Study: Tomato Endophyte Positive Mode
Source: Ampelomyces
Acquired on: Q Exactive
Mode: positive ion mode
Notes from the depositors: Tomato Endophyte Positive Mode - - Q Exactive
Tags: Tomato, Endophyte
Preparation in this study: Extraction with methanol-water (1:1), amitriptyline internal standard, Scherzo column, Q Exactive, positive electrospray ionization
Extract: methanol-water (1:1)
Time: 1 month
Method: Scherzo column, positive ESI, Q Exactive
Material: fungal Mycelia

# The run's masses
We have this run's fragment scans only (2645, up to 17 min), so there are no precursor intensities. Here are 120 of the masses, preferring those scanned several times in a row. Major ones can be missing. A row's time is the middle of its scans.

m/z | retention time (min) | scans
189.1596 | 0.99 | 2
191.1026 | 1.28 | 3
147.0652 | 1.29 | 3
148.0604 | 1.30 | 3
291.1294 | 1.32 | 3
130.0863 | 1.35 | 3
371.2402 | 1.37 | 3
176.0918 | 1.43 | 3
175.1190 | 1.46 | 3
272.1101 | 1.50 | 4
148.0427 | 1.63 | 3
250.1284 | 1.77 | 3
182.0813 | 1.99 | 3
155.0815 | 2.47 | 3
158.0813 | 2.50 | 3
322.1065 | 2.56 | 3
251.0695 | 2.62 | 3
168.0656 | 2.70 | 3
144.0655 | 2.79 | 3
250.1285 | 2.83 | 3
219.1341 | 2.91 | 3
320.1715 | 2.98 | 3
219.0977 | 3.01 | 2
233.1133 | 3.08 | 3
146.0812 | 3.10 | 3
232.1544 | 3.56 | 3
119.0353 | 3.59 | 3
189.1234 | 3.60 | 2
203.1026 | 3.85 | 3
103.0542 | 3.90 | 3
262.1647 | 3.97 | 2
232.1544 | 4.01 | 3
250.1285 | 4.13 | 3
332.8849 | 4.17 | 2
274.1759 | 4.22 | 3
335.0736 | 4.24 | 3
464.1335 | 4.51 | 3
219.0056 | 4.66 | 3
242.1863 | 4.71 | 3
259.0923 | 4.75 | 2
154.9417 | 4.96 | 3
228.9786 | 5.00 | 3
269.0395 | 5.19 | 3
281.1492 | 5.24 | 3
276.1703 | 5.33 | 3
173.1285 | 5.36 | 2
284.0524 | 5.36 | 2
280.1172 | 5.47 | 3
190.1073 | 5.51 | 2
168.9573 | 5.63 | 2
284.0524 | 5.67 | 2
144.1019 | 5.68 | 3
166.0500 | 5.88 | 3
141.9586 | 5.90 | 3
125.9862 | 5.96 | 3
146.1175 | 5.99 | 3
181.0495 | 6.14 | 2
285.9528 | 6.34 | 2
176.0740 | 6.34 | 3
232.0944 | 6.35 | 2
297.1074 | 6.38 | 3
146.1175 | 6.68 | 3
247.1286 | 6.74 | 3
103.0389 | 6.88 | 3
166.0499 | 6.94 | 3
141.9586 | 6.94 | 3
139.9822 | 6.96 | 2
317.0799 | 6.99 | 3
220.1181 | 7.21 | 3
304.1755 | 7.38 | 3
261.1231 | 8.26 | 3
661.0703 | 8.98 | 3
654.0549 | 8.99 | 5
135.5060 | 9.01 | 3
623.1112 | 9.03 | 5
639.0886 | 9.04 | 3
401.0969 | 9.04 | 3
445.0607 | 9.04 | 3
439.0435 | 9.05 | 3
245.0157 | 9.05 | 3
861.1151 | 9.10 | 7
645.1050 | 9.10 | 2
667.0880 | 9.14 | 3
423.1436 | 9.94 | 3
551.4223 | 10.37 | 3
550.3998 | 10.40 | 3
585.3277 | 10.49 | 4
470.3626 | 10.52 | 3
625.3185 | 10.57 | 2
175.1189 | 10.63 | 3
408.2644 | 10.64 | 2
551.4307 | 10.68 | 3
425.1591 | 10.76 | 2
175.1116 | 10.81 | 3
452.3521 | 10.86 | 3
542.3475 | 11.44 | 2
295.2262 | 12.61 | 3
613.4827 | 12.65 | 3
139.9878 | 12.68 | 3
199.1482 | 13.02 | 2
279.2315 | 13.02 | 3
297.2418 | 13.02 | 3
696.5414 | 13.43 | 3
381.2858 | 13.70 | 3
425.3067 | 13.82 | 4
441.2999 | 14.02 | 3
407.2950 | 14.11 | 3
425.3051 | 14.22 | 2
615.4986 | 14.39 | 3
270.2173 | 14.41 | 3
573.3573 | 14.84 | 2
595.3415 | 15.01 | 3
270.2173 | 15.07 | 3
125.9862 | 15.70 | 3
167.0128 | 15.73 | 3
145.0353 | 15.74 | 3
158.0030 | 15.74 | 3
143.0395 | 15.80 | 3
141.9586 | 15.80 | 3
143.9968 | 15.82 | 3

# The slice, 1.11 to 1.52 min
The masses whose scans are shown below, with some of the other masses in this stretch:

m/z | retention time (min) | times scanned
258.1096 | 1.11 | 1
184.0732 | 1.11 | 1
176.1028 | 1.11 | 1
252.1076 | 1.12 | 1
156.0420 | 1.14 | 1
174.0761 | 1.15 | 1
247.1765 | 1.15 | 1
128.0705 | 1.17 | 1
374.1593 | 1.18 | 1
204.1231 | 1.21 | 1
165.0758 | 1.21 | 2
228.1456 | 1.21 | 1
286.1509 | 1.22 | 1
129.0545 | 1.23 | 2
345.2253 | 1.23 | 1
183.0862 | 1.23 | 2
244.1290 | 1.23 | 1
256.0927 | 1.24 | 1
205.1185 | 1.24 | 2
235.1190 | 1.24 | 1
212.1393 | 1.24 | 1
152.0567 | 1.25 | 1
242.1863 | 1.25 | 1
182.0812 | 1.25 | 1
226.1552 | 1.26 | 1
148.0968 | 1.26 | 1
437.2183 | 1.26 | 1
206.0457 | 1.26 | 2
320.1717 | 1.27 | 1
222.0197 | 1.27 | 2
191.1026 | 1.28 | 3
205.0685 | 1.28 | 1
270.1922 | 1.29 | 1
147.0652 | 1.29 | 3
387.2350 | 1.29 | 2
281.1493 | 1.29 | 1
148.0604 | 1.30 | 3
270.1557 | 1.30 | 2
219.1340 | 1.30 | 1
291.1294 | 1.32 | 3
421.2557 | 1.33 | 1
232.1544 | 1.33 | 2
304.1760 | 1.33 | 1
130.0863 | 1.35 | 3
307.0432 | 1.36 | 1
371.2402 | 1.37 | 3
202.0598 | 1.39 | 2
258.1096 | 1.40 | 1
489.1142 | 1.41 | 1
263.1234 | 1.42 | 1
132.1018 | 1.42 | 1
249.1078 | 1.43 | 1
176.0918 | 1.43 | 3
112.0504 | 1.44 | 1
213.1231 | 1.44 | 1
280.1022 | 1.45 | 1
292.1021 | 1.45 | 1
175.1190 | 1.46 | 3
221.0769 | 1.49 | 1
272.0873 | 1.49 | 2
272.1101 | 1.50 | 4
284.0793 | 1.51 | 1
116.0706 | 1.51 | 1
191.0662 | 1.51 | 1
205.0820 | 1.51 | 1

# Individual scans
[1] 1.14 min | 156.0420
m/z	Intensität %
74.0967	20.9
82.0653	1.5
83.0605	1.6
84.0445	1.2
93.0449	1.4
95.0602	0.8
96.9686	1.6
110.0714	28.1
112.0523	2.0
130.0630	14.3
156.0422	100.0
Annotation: Small ions: 93.0449 C5H5N2+.

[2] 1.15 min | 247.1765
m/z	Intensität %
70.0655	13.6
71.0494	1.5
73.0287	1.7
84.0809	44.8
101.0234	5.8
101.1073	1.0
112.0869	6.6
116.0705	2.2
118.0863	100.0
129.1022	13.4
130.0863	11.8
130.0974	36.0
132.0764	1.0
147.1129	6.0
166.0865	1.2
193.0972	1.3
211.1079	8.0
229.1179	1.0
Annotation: Tentative composition C10H23N4O3+. Another ion of the same compound would help confirm this.
Fragment ions: m/z 70.0655 C4H8N+; m/z 84.0809 C5H10N+; m/z 101.0234 C4H5O3+; m/z 112.0869 C5H10N3+; m/z 118.0863 C5H12NO2+; m/z 129.1022 C6H13N2O+; m/z 130.0863 C6H12NO2+; m/z 130.0974 C5H12N3O+; m/z 147.1129 C6H15N2O2+

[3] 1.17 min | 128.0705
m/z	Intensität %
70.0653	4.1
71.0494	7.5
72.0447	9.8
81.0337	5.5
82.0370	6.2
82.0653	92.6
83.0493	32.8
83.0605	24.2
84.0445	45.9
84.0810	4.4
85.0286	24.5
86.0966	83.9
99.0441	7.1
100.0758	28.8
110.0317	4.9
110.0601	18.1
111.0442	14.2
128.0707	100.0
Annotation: Tentative composition C6H10NO2+.
Fragment ions: m/z 70.0653 C4H8N+; m/z 71.0494 C4H7O+; m/z 72.0447 C3H6NO+; m/z 81.0337 C5H5O+; m/z 82.0653 C5H8N+; m/z 83.0493 C5H7O+; m/z 84.0445 C4H6NO+; m/z 84.0810 C5H10N+; m/z 85.0286 C4H5O2+; m/z 99.0441 C5H7O2+; m/z 100.0758 C5H10NO+; m/z 110.0601 C6H8NO+; m/z 111.0442 C6H7O2+; m/z 128.0707 C6H10NO2+ precursor

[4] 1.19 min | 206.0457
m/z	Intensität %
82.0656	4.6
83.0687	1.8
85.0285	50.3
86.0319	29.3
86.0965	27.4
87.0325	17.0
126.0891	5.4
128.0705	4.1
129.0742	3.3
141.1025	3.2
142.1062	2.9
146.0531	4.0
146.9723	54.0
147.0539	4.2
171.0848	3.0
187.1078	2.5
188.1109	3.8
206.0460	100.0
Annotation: [M+Na]+ of C5H13NO4S, probably choline sulfate, C[N+](C)(C)CCOS(=O)(=O)[O-]. A better scan would help confirm this.
Fragment ions: m/z 82.0656 C5H8N+; m/z 85.0285 C4H5O2+; m/z 86.0965 C5H12N+; m/z 126.0891 C5H13NNaO+; m/z 146.9723 C2H4NaO4S+; m/z 206.0460 C5H13NNaO4S+ precursor
Candidates for C5H13NO4S [M+Na]+, with the chance of each: choline sulfate, C[N+](C)(C)CCOS(=O)(=O)[O-] 0.76; none of these 0.24

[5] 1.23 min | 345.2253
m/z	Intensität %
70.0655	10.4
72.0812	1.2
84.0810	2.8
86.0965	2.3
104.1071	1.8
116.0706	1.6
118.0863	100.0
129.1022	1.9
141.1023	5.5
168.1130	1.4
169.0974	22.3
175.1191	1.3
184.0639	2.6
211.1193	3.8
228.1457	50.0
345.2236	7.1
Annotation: Tentative composition C14H29N6O4+. A better scan would help confirm this.
Fragment ions: m/z 70.0655 C4H8N+; m/z 118.0863 C5H12NO2+; m/z 141.1023 C7H13N2O+; m/z 169.0974 C8H13N2O2+; m/z 228.1457 C9H18N5O2+; m/z 345.2236 C14H29N6O4+ precursor

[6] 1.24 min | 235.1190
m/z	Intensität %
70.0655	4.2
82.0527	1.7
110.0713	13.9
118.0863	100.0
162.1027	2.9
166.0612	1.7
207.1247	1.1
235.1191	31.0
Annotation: The ion is C11H15N4O2+. A better scan would help confirm this.
Fragment ions: m/z 70.0655 C4H8N+; m/z 110.0713 C5H8N3+; m/z 118.0863 C5H12NO2+; m/z 235.1191 C11H15N4O2+ precursor

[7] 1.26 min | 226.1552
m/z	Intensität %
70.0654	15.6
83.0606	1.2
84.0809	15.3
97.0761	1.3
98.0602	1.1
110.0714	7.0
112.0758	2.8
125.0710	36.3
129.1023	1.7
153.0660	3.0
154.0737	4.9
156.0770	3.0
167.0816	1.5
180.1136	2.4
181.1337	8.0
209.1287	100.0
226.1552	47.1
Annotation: C11H20N3O2+; most likely C11H19N3O2 as [M+H]+. No structure assigned.
Fragment ions: m/z 70.0654 C4H8N+; m/z 84.0809 C5H10N+; m/z 110.0714 C5H8N3+; m/z 125.0710 C6H9N2O+; m/z 181.1337 C10H17N2O+; m/z 209.1287 C11H17N2O2+; m/z 226.1552 C11H20N3O2+ precursor

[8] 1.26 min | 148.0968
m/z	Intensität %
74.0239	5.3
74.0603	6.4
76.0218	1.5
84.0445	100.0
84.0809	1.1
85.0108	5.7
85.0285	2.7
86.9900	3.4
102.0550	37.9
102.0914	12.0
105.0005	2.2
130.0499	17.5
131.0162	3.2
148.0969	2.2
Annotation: The ion is C6H14NO3+.
Fragment ions: m/z 74.0239 C2H4NO2+; m/z 74.0603 C3H8NO+; m/z 84.0445 C4H6NO+; m/z 102.0550 C4H8NO2+; m/z 102.0914 C5H12NO+; m/z 148.0969 C6H14NO3+ precursor

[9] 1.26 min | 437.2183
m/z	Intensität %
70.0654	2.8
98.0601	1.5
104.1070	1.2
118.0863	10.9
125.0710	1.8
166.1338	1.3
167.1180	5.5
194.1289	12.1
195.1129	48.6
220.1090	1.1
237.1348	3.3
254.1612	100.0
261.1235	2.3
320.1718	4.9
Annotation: Small ions: 167.1180 C9H15N2O+, 118.0863 C5H12NO2+.

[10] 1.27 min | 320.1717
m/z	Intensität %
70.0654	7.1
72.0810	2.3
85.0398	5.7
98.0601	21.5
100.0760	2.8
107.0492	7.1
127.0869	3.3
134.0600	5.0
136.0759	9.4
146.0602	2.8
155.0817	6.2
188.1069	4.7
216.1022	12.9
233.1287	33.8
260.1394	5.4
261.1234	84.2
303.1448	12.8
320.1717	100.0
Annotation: [M+H]+ of C15H21N5O3; probably N=C(N)NCCCC1NC(=O)C(Cc2ccc(O)cc2)NC1=O or a near isomer.
Fragment ions: m/z 70.0654 C4H8N+; m/z 85.0398 C3H5N2O+; m/z 98.0601 C5H8NO+; m/z 107.0492 C7H7O+; m/z 134.0600 C8H8NO+; m/z 136.0759 C8H10NO+; m/z 155.0817 C7H11N2O2+; m/z 188.1069 C12H14NO+; m/z 216.1022 C13H14NO2+; m/z 233.1287 C13H17N2O2+; m/z 260.1394 C14H18N3O2+; m/z 261.1234 C14H17N2O3+; m/z 303.1448 C15H19N4O3+; m/z 320.1717 C15H22N5O3+ precursor

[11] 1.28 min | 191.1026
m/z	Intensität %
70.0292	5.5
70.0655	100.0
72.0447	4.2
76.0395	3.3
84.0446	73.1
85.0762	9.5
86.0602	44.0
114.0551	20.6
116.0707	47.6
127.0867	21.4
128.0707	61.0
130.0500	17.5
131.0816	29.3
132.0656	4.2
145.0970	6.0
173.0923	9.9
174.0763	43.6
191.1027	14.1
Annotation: C7H15N2O4+; most likely C7H14N2O4 as [M+H]+. No structure assigned. Class: Carboxylic acids and derivatives.
Fragment ions: m/z 70.0292 C3H4NO+; m/z 70.0655 C4H8N+; m/z 72.0447 C3H6NO+; m/z 84.0446 C4H6NO+; m/z 85.0762 C4H9N2+; m/z 86.0602 C4H8NO+; m/z 114.0551 C5H8NO2+; m/z 116.0707 C5H10NO2+; m/z 127.0867 C6H11N2O+; m/z 128.0707 C6H10NO2+; m/z 130.0500 C5H8NO3+; m/z 131.0816 C5H11N2O2+; m/z 132.0656 C5H10NO3+; m/z 145.0970 C6H13N2O2+; m/z 173.0923 C7H13N2O3+; m/z 174.0763 C7H12NO4+; m/z 191.1027 C7H15N2O4+ precursor
Candidates for C7H14N2O4 [M+H]+, with the chance of each: CC(=O)N(O)CCCC(N)C(=O)O 0.06; 5-amino-2-(carboxymethylamino)pentanoic acid, NCCCC(NCC(=O)O)C(=O)O 0.05; none of these 0.89

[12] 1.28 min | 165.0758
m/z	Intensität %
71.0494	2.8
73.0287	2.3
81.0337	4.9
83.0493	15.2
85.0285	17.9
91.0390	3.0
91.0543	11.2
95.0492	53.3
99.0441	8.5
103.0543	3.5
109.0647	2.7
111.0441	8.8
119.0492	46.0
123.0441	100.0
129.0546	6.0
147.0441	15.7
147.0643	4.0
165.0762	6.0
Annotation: C6H13O5+; most likely C6H12O5 as [M+H]+. No structure assigned. Some main peaks are unassigned, so the spectrum may be mixed.

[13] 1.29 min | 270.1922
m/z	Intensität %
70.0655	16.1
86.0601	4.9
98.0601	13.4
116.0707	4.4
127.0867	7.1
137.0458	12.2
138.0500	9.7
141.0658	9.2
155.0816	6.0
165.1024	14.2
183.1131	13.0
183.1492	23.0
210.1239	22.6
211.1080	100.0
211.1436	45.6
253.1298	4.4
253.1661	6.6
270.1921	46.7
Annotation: The ion is C12H24N5O2+.
Fragment ions: m/z 70.0655 C4H8N+; m/z 86.0601 C4H8NO+; m/z 98.0601 C5H8NO+; m/z 116.0707 C5H10NO2+; m/z 127.0867 C6H11N2O+; m/z 137.0458 C5H5N4O+; m/z 141.0658 C6H9N2O2+; m/z 155.0816 C7H11N2O2+; m/z 165.1024 C9H13N2O+; m/z 183.1131 C9H15N2O2+; m/z 183.1492 C10H19N2O+; m/z 210.1239 C10H16N3O2+; m/z 211.1436 C11H19N2O2+; m/z 253.1661 C12H21N4O2+; m/z 270.1921 C12H24N5O2+ precursor

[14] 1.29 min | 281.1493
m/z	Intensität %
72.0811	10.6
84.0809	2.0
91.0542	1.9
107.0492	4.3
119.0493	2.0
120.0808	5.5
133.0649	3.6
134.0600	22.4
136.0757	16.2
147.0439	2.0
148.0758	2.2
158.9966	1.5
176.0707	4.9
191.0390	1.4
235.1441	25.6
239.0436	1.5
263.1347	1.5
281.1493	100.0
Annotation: C14H21N2O4+; most likely C14H20N2O4 as [M+H]+. No structure assigned. Class: Carboxylic acids and derivatives.
Fragment ions: m/z 72.0811 C4H10N+; m/z 84.0809 C5H10N+; m/z 91.0542 C7H7+; m/z 107.0492 C7H7O+; m/z 119.0493 C8H7O+; m/z 120.0808 C8H10N+; m/z 133.0649 C9H9O+; m/z 134.0600 C8H8NO+; m/z 136.0757 C8H10NO+; m/z 147.0439 C9H7O2+; m/z 148.0758 C9H10NO+; m/z 176.0707 C10H10NO2+; m/z 235.1441 C13H19N2O2+; m/z 281.1493 C14H21N2O4+ precursor
Candidates for C14H20N2O4 [M+H]+, with the chance of each: CCCNCC(=O)NC(Cc1ccc(O)cc1)C(=O)O 0.11; CC(C)NCC(=O)NC(Cc1ccc(O)cc1)C(=O)O 0.08; 2-(5-aminopentanoylamino)-3-(4-hydroxyphenyl)propanoic acid, NCCCCC(=O)NC(Cc1ccc(O)cc1)C(=O)O 0.07; none of these 0.74

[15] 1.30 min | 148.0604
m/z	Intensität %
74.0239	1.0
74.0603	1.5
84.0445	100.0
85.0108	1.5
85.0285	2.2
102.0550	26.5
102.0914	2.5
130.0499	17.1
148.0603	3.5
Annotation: [M+H]+ of C5H9NO4: glutamic acid, NC(CCC(=O)O)C(=O)O.
Fragment ions: m/z 84.0445 C4H6NO+; m/z 102.0550 C4H8NO2+; m/z 130.0499 C5H8NO3+; m/z 148.0603 C5H10NO4+ precursor
Candidates for C5H9NO4 [M+H]+, with the chance of each: glutamic acid, NC(CCC(=O)O)C(=O)O 0.93; none of these 0.07

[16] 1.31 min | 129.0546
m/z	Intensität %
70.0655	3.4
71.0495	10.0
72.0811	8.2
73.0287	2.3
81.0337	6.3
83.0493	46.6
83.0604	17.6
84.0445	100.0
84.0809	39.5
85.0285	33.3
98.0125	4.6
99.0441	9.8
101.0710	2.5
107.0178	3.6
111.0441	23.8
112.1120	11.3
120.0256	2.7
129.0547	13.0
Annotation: Losses from the precursor: H2O to 111.0441, CH2O2 to 83.0493. Small ions: 111.0441 C6H7O2+, 99.0441 C5H7O2+, 85.0285 C4H5O2+, 84.0445 C4H6NO+, 83.0604 C4H7N2+, 83.0493 C5H7O+, 81.0337 C5H5O+, 71.0495 C4H7O+. Possible markers: 84.0445 (glutamate or glutamine fragment).

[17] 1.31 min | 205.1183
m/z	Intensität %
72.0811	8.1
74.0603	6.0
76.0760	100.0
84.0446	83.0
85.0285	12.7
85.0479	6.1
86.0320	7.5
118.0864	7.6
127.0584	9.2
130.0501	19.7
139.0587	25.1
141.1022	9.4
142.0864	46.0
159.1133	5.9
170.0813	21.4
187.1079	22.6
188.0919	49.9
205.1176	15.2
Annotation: C8H17N2O4+; most likely C8H16N2O4 as [M+H]+. No structure assigned.
Fragment ions: m/z 72.0811 C4H10N+; m/z 74.0603 C3H8NO+; m/z 76.0760 C3H10NO+; m/z 84.0446 C4H6NO+; m/z 85.0285 C4H5O2+; m/z 118.0864 C5H12NO2+; m/z 130.0501 C5H8NO3+; m/z 141.1022 C7H13N2O+; m/z 142.0864 C7H12NO2+; m/z 159.1133 C7H15N2O2+; m/z 170.0813 C8H12NO3+; m/z 187.1079 C8H15N2O3+; m/z 188.0919 C8H14NO4+; m/z 205.1176 C8H17N2O4+ precursor

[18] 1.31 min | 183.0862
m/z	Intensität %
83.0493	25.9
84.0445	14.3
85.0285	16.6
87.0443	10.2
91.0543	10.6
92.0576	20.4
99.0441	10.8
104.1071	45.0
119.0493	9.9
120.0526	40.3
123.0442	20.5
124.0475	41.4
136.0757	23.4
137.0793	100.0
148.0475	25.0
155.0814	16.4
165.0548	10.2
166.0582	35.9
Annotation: The ion is C6H15O6+. Some main peaks are unassigned, so the spectrum may be mixed.

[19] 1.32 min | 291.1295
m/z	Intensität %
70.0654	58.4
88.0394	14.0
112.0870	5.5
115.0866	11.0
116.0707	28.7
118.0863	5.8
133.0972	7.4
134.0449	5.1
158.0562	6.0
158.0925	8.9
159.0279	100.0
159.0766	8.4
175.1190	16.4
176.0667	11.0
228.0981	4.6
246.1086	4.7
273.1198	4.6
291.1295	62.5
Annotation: [M+H]+ of C10H18N4O6, probably Argininosuccinic acid, N=C(NCCCC(N)C(=O)O)NC(CC(=O)O)C(=O)O. Class: Carboxylic acids and derivatives.
Fragment ions: m/z 70.0654 C4H8N+; m/z 88.0394 C3H6NO2+; m/z 112.0870 C5H10N3+; m/z 115.0866 C5H11N2O+; m/z 116.0707 C5H10NO2+; m/z 118.0863 C5H12NO2+; m/z 133.0972 C5H13N2O2+; m/z 134.0449 C4H8NO4+; m/z 158.0562 C5H8N3O3+; m/z 158.0925 C6H12N3O2+; m/z 159.0766 C6H11N2O3+; m/z 175.1190 C6H15N4O2+; m/z 176.0667 C5H10N3O4+; m/z 228.0981 C9H14N3O4+; m/z 246.1086 C9H16N3O5+; m/z 273.1198 C10H17N4O5+; m/z 291.1295 C10H19N4O6+ precursor
Candidates for C10H18N4O6 [M+H]+, with the chance of each: Argininosuccinic acid, N=C(NCCCC(N)C(=O)O)NC(CC(=O)O)C(=O)O 0.86; none of these 0.14

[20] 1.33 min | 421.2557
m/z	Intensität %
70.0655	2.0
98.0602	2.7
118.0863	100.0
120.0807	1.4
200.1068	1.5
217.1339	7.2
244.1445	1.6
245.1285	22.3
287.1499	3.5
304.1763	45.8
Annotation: Small ions: 118.0863 C5H12NO2+.

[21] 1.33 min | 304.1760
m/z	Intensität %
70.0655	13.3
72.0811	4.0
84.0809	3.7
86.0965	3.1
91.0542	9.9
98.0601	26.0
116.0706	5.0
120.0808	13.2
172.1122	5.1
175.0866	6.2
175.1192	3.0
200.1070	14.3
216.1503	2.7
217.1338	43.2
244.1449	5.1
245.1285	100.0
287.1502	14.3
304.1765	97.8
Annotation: [M+H]+ of C15H21N5O2; a weak lead is N=C(N)NCCCC1NC(=O)C(Cc2ccccc2)NC1=O or something close to it. Class: Carboxylic acids and derivatives.
Fragment ions: m/z 70.0655 C4H8N+; m/z 72.0811 C4H10N+; m/z 91.0542 C7H7+; m/z 98.0601 C5H8NO+; m/z 116.0706 C5H10NO2+; m/z 120.0808 C8H10N+; m/z 172.1122 C12H14N+; m/z 175.0866 C10H11N2O+; m/z 200.1070 C13H14NO+; m/z 217.1338 C13H17N2O+; m/z 244.1449 C14H18N3O+; m/z 245.1285 C14H17N2O2+; m/z 287.1502 C15H19N4O2+; m/z 304.1765 C15H22N5O2+ precursor
Candidates for C15H21N5O2 [M+H]+, with the chance of each: N=C(N)NCCCC1NC(=O)C(Cc2ccccc2)NC1=O 0.44; none of these 0.56

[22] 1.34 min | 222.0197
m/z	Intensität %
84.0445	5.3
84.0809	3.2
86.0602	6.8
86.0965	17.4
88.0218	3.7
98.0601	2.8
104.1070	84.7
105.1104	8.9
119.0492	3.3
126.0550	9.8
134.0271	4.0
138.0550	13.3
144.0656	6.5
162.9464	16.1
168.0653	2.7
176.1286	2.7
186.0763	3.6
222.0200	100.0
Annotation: Appears at about the same time as scan 4, and together they fit one molecule, C5H13NO4S, as [M+Na]+ there and [M+K]+ here. So this ion is probably C5H13KNO4S+.

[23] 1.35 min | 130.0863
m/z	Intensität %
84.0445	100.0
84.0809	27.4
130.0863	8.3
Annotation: C6H12NO2+; most likely C6H11NO2 as [M+H]+. No structure assigned. Class: Carboxylic acids and derivatives.
Fragment ions: m/z 84.0445 C4H6NO+; m/z 84.0809 C5H10N+; m/z 130.0863 C6H12NO2+ precursor
Candidates for C6H11NO2 [M+H]+, with the chance of each: Pipecolic acid, O=C(O)C1CCCCN1 0.13; none of these 0.87

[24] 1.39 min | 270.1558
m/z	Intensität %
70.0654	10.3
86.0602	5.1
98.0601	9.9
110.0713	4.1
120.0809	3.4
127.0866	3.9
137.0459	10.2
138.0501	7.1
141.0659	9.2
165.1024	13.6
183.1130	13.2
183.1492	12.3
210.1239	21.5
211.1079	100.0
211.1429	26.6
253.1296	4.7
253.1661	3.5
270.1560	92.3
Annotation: C11H20N5O3+; most likely C11H19N5O3 as [M+H]+. No structure assigned. Class: Carboxylic acids and derivatives.
Fragment ions: m/z 70.0654 C4H8N+; m/z 86.0602 C4H8NO+; m/z 98.0601 C5H8NO+; m/z 110.0713 C5H8N3+; m/z 137.0459 C5H5N4O+; m/z 141.0659 C6H9N2O2+; m/z 165.1024 C9H13N2O+; m/z 183.1130 C9H15N2O2+; m/z 183.1492 C10H19N2O+; m/z 210.1239 C10H16N3O2+; m/z 211.1079 C10H15N2O3+; m/z 211.1429 C9H17N5O+•; m/z 253.1296 C11H17N4O3+; m/z 270.1560 C11H20N5O3+ precursor
Candidates for C11H19N5O3 [M+H]+, with the chance of each: N=C(N)NCCCC1NC(=O)C2CC(O)CN2C1=O (in silico) 0.17; none of these 0.83

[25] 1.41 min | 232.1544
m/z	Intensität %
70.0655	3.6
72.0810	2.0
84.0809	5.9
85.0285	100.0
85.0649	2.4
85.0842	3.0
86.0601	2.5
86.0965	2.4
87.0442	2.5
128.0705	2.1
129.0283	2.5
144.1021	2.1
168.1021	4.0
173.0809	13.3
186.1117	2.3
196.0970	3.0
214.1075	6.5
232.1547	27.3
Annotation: Level 3: CAR 4:0 | C11H21NO4 | [M+H]+. Branching and the place of the chain on the backbone are not determined.
Fragment ions: m/z 84.0809 C5H10N+; m/z 85.0285 C4H5O2+; m/z 168.1021 C9H14NO2+; m/z 173.0809 C8H13O4+; m/z 232.1547 C11H22NO4+ precursor

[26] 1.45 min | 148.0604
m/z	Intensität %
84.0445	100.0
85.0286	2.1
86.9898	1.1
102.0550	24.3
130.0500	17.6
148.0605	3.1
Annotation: The ion is C5H10NO4+.
Fragment ions: m/z 84.0445 C4H6NO+; m/z 102.0550 C4H8NO2+; m/z 130.0500 C5H8NO3+; m/z 148.0605 C5H10NO4+ precursor

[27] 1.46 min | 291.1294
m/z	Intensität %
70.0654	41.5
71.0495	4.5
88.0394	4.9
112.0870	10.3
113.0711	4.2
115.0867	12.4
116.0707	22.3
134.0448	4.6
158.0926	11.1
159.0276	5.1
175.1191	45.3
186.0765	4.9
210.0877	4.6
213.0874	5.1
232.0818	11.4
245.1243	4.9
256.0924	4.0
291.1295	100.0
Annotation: C10H19N4O6+; most likely C10H18N4O6 as [M+H]+. No structure assigned.
Fragment ions: m/z 70.0654 C4H8N+; m/z 71.0495 C4H7O+; m/z 88.0394 C3H6NO2+; m/z 112.0870 C5H10N3+; m/z 113.0711 C5H9N2O+; m/z 115.0867 C5H11N2O+; m/z 116.0707 C5H10NO2+; m/z 134.0448 C4H8NO4+; m/z 158.0926 C6H12N3O2+; m/z 159.0276 C4H5N3O4+•; m/z 175.1191 C6H15N4O2+; m/z 186.0765 C8H12NO4+; m/z 210.0877 C9H12N3O3+; m/z 213.0874 C9H13N2O4+; m/z 232.0818 C9H14NO6+; m/z 245.1243 C9H17N4O4+; m/z 256.0924 C10H14N3O5+; m/z 291.1295 C10H19N4O6+ precursor
Candidates for C10H18N4O6 [M+H]+, with the chance of each: N=C(N)NCCCC(NC(=O)CC(O)C(=O)O)C(=O)O 0.12; Argininosuccinic acid, N=C(NCCCC(N)C(=O)O)NC(CC(=O)O)C(=O)O 0.06; none of these 0.82

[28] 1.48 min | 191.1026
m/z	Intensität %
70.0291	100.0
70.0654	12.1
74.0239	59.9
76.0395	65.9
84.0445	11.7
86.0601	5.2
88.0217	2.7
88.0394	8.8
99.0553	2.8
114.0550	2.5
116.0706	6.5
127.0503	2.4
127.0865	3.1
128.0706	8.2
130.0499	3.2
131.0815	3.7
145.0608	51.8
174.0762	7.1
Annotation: C7H15N2O4+; most likely C7H14N2O4 as [M+H]+. No structure assigned.
Fragment ions: m/z 70.0291 C3H4NO+; m/z 70.0654 C4H8N+; m/z 74.0239 C2H4NO2+; m/z 76.0395 C2H6NO2+; m/z 84.0445 C4H6NO+; m/z 86.0601 C4H8NO+; m/z 88.0394 C3H6NO2+; m/z 116.0706 C5H10NO2+; m/z 128.0706 C6H10NO2+; m/z 145.0608 C5H9N2O3+; m/z 174.0762 C7H12NO4+

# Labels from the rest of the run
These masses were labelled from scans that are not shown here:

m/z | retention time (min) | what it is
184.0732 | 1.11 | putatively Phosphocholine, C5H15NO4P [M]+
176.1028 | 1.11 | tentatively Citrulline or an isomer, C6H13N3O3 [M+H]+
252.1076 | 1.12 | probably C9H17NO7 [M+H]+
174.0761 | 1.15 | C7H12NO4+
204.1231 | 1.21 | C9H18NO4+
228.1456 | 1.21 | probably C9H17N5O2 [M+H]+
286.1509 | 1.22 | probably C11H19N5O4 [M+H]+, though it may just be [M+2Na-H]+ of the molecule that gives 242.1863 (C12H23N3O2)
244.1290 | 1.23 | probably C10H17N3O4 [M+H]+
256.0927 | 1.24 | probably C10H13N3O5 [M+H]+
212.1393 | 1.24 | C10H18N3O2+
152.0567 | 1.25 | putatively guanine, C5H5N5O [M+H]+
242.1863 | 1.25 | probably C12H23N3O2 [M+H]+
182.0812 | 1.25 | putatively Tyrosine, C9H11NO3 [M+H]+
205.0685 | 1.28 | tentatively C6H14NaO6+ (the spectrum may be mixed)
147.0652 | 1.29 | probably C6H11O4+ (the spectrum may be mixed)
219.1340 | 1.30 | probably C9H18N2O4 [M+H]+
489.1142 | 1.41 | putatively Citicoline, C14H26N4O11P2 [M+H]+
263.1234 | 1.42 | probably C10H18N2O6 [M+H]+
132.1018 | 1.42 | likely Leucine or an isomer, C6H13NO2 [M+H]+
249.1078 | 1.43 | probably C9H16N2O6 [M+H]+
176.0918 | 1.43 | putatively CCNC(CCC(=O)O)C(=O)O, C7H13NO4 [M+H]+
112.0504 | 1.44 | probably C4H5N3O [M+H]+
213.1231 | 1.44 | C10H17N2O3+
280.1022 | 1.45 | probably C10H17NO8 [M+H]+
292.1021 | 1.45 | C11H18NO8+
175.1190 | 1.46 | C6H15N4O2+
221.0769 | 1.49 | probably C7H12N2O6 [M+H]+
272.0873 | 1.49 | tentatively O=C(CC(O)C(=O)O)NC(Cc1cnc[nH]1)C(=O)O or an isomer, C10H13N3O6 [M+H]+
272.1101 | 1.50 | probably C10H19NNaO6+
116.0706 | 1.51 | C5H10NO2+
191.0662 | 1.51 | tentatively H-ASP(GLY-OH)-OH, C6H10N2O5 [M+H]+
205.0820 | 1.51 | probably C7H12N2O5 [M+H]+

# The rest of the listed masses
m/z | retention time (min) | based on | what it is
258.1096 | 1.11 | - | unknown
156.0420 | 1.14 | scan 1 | unknown
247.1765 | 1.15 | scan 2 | tentatively C10H23N4O3+
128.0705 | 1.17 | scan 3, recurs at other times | tentatively C6H10NO2+ (perhaps background, or a peak's tail)
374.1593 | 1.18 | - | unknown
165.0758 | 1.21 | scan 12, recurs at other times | probably C6H12O5 [M+H]+ (the spectrum may be mixed) (perhaps background, or a peak's tail)
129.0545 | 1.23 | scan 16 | unknown
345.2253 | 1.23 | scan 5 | tentatively C14H29N6O4+
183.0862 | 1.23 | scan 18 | probably C6H15O6+ (the spectrum may be mixed)
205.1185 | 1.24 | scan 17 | probably C8H16N2O4 [M+H]+
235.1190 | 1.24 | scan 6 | probably C11H15N4O2+
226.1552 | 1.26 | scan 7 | probably C11H19N3O2 [M+H]+
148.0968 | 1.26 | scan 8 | C6H14NO3+
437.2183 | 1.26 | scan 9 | unknown
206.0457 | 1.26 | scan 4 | likely choline sulfate, C5H13NO4S [M+Na]+
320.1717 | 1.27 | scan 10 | likely N=C(N)NCCCC1NC(=O)C(Cc2ccc(O)cc2)NC1=O or an isomer, C15H21N5O3 [M+H]+
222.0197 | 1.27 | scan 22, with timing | probably [M+K]+ of the molecule that gives 206.0457 (likely choline sulfate)
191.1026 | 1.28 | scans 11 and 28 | probably C7H14N2O4 [M+H]+
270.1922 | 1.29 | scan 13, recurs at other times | C12H24N5O2+ (perhaps background, or a peak's tail)
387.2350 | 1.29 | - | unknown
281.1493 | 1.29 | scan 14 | probably C14H20N2O4 [M+H]+
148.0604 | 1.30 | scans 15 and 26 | glutamic acid, C5H9NO4 [M+H]+
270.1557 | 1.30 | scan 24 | probably C11H19N5O3 [M+H]+
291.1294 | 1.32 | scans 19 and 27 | likely Argininosuccinic acid, C10H18N4O6 [M+H]+
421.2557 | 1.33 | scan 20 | unknown
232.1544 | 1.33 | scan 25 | CAR 4:0, C11H21NO4 [M+H]+
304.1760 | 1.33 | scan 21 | tentatively N=C(N)NCCCC1NC(=O)C(Cc2ccccc2)NC1=O or an isomer, C15H21N5O2 [M+H]+
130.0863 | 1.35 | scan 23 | probably C6H11NO2 [M+H]+
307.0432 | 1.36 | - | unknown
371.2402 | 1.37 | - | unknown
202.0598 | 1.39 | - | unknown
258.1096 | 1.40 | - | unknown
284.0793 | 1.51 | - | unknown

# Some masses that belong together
- At 1.26 min, 2 masses probably come from one molecule, likely choline sulfate (C5H13NO4S): 206.0457 [M+Na]+ and 222.0197 [M+K]+.